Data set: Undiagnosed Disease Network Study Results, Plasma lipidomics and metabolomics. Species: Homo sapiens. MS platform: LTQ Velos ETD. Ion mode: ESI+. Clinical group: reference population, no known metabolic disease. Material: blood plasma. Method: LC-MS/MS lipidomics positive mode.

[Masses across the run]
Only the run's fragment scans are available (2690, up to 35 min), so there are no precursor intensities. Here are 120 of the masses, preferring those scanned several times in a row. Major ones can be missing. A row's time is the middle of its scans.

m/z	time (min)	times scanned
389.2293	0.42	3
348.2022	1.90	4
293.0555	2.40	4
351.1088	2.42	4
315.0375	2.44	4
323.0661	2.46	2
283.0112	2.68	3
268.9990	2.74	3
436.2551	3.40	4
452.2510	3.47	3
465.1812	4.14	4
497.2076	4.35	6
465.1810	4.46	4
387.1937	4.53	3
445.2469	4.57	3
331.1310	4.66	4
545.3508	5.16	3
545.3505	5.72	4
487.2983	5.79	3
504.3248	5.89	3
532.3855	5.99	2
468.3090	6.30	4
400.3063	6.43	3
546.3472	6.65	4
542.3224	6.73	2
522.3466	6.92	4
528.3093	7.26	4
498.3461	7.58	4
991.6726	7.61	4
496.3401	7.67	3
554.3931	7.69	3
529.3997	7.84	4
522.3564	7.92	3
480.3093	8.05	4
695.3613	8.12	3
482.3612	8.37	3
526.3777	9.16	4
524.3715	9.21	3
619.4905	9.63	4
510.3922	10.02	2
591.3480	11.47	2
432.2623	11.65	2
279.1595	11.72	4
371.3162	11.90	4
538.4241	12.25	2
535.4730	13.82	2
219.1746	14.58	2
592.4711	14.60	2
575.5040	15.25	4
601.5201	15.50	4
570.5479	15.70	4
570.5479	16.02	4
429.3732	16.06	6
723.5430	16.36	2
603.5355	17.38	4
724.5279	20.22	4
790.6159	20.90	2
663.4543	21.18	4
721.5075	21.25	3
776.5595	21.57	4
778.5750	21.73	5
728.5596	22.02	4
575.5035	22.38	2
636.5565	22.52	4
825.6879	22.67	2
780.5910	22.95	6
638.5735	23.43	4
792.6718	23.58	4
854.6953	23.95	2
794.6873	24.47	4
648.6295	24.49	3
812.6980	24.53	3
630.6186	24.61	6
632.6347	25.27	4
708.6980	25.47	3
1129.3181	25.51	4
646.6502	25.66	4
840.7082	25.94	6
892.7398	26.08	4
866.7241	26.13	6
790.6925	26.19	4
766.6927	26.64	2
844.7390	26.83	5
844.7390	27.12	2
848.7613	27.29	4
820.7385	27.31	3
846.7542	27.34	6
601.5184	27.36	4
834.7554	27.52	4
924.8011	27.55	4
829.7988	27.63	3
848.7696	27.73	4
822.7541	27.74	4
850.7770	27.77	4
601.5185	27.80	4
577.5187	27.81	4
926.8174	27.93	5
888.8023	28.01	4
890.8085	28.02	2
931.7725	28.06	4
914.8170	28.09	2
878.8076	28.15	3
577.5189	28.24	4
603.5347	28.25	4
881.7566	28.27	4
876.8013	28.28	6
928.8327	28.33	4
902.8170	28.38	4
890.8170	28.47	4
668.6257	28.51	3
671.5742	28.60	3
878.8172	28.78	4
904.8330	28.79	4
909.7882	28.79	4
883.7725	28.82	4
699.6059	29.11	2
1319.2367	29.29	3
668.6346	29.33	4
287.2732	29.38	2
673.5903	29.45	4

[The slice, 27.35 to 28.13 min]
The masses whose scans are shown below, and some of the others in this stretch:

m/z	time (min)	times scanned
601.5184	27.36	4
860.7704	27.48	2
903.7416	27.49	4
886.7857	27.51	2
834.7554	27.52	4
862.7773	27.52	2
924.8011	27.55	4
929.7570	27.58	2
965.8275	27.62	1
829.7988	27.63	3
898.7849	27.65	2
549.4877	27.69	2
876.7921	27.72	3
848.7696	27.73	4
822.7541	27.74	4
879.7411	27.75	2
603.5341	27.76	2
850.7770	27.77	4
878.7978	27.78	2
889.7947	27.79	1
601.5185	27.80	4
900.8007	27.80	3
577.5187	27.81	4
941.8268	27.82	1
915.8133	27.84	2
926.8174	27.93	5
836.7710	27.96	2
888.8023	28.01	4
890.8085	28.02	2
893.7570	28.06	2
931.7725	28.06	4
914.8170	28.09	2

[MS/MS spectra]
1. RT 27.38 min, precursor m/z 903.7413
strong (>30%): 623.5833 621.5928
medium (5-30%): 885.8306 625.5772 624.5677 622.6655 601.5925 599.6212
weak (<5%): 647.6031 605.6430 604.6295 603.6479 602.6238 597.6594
Ion formula probably C57H100NaO6+. This scan alone may not settle the call.

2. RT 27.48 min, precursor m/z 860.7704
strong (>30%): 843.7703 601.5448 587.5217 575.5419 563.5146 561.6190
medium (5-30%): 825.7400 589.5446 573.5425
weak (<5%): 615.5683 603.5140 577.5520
Ion formula probably C54H102NO6+.

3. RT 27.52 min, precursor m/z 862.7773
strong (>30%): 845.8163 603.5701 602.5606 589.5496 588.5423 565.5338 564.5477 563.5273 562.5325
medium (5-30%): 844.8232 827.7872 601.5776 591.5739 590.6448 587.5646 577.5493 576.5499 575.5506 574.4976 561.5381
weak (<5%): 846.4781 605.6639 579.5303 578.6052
Ion formula probably C54H102NO6+. What was isolated is the M+2 isotope of that ion.

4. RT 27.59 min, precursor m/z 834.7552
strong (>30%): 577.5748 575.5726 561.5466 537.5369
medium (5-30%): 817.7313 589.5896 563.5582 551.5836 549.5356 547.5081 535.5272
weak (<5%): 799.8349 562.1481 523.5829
Ion formula C52H100NO6+; adduct and structure open. This scan alone may not settle the call.

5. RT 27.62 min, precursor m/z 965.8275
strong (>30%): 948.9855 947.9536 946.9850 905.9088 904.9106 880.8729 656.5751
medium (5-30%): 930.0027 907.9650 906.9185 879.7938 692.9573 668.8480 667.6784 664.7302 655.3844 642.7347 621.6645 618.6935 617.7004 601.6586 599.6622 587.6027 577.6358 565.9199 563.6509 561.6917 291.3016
Ion formula probably C61H109N2O6+. This ion alone may not settle the call. Some main peaks are unassigned, so the spectrum may be mixed.

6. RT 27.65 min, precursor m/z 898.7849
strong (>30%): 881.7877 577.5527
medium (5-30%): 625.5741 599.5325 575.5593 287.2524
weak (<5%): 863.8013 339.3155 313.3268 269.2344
Ion formula probably C57H104NO6+. This scan alone may not settle the call.

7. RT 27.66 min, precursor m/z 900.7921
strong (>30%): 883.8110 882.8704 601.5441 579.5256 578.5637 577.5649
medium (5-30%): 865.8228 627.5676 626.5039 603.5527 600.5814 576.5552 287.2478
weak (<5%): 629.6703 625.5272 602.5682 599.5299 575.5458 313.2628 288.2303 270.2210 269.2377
Ion formula probably C57H104NO6+. What was isolated is the M+2 isotope of that ion.

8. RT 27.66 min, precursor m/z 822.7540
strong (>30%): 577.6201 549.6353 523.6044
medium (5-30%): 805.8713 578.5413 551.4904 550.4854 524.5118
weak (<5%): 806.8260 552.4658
Ion formula probably C51H100NO6+. This scan alone may not settle the call.

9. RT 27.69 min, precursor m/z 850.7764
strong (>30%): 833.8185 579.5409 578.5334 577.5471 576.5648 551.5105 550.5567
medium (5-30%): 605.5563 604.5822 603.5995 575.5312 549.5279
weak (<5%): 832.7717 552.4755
Ion formula probably C53H102NO6+. What was isolated is the M+2 isotope of that ion.

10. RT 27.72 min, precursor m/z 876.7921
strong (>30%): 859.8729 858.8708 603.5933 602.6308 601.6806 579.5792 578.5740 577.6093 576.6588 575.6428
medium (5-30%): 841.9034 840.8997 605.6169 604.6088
Ion formula probably C55H104NO6+. What was isolated is the M+2 isotope of that ion.

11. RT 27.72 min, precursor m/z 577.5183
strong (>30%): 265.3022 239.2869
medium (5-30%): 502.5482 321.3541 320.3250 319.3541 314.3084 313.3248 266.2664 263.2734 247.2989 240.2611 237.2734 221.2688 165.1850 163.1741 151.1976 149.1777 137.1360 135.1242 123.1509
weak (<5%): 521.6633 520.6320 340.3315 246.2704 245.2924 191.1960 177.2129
Ion formula C37H69O4+; adduct and structure open. This scan alone may not settle the call.

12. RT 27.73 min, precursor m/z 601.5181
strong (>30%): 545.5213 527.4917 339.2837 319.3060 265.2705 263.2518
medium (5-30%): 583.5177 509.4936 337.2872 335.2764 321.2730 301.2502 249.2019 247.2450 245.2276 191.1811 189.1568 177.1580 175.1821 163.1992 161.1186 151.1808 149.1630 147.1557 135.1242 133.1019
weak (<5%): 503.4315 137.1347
Ion formula probably C39H69O4+. This scan alone may not settle the call. Some main peaks are unassigned, so the spectrum may be mixed.

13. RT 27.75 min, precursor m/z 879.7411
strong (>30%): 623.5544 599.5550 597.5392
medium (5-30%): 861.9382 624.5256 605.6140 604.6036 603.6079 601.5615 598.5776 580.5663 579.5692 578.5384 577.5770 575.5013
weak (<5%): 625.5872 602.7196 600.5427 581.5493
Ion formula C55H100NaO6+; adduct and structure open. This scan alone may not settle the call.

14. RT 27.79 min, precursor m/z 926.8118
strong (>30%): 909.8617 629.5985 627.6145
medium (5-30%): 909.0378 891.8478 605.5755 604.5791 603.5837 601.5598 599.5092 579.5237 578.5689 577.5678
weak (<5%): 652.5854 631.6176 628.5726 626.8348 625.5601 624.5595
Ion formula C59H106NO6+; adduct and structure open. What was isolated is the M+2 isotope of that ion.

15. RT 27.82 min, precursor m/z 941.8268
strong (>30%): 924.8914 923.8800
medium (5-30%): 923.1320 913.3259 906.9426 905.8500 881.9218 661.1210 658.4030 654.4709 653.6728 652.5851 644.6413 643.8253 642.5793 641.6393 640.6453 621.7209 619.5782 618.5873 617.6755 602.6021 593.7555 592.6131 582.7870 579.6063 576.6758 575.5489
Ion formula probably C59H109N2O6+. This ion alone may not settle the call.

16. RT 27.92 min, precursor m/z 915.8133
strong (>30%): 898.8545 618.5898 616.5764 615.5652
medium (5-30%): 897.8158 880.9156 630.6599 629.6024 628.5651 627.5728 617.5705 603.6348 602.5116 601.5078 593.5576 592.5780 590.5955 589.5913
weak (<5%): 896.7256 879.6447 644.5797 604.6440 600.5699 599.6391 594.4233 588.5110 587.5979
Ion formula probably C57H107N2O6+. This ion alone may not settle the call.

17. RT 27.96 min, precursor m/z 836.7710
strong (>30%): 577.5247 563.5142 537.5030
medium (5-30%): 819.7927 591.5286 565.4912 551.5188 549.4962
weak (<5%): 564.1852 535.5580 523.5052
Ion formula probably C52H102NO6+. This scan alone may not settle the call.

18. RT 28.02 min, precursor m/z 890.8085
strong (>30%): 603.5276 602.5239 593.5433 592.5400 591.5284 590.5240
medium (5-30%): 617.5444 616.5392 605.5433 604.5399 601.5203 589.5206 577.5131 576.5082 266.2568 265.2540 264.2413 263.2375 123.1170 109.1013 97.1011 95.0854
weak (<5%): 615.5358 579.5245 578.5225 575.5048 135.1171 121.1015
Ion formula probably C56H106NO6+. What was isolated is the M+2 isotope of that ion.

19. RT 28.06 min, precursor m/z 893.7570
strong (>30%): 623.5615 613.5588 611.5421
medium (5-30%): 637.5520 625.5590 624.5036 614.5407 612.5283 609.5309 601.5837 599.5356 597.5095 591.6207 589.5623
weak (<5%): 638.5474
C56H102NaO6+; most likely C56H102O6 as [M+Na]+. No structure assigned. (p = 0.89). Class: Glycerolipids. This scan alone may not settle the call.
Peak assignments: 611.5421 C41H71O3+; 613.5588 C41H73O3+; 625.5590 C42H73O3+; 637.5520 C41H74NaO3+

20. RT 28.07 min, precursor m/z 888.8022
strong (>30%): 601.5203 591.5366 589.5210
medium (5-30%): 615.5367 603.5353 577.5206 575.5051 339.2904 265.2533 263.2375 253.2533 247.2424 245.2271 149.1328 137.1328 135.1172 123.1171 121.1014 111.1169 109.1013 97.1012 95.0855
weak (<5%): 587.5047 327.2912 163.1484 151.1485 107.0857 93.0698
Appears at about the same time as scan 19, and the two masses fit one molecule, C56H102O6, as [M+Na]+ there and [M+NH4]+ here. Lipid: TG 53:3 (C56H102O6, [M+NH4]+).
Peak assignments: 93.0698 C7H9+; 95.0855 C7H11+; 97.1012 C7H13+; 107.0857 C8H11+; 109.1013 C8H13+; 111.1169 C8H15+; 121.1014 C9H13+; 123.1171 C9H15+; 135.1172 C10H15+; 137.1328 C10H17+; 149.1328 C11H17+; 151.1485 C11H19+; 163.1484 C12H19+; 245.2271 C18H29+; 247.2424 C18H31+; 253.2533 C17H33O+; 263.2375 C18H31O+; 265.2533 C18H33O+; 327.2912 C20H39O3+; 339.2904 C21H39O3+; 575.5051 C37H67O4+; 577.5206 C37H69O4+; 587.5047 C38H67O4+; 589.5210 C38H69O4+; 591.5366 C38H71O4+; 601.5203 C39H69O4+; 603.5353 C39H71O4+; 615.5367 C40H71O4+

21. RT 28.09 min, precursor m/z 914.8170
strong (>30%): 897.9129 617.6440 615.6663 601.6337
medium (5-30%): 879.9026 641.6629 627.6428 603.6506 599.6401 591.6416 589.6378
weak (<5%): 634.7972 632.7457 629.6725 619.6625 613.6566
Ion formula probably C58H108NO6+.

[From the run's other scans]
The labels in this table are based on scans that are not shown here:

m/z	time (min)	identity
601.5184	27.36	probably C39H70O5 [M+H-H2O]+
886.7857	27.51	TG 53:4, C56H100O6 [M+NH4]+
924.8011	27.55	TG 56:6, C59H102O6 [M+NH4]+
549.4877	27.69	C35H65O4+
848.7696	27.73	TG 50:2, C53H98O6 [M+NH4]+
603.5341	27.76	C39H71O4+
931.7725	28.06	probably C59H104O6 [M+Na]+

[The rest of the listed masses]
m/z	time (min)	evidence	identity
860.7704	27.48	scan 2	tentatively C54H102NO6+
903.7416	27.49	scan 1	tentatively C57H100NaO6+
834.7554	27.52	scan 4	probably C52H100NO6+
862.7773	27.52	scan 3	perhaps an isotope peak of C54H102NO6+
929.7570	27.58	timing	probably [M+Na]+ of the molecule that gives 924.8011 (TG 56:6)
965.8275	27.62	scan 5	tentatively C61H109N2O6+ (the spectrum may be mixed)
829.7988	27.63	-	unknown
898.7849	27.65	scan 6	tentatively C57H104NO6+
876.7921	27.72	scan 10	perhaps an isotope peak of C55H104NO6+
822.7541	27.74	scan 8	tentatively C51H100NO6+
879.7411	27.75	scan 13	probably C55H100NaO6+
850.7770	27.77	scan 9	perhaps an isotope peak of C53H102NO6+
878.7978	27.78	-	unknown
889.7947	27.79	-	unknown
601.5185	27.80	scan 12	tentatively C39H69O4+ (the spectrum may be mixed)
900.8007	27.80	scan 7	perhaps an isotope peak of C57H104NO6+
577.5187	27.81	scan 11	probably C37H69O4+
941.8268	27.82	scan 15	tentatively C59H109N2O6+
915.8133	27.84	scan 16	tentatively C57H107N2O6+
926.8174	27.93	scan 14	perhaps an isotope peak of C59H106NO6+
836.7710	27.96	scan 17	tentatively C52H102NO6+
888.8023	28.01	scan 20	TG 53:3, C56H102O6 [M+NH4]+
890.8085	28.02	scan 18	perhaps an isotope peak of C56H106NO6+
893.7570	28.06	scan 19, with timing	probably [M+Na]+ of the molecule that gives 888.8023 (TG 53:3)
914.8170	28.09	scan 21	tentatively C58H108NO6+

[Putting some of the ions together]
- At 27.55 min, 2 masses probably come from one molecule, TG 56:6 (C59H102O6): 924.8011 [M+NH4]+ and 929.7570 [M+Na]+.
- At 28.01 min, 2 masses probably come from one molecule, TG 53:3 (C56H102O6): 888.8023 [M+NH4]+ and 893.7570 [M+Na]+.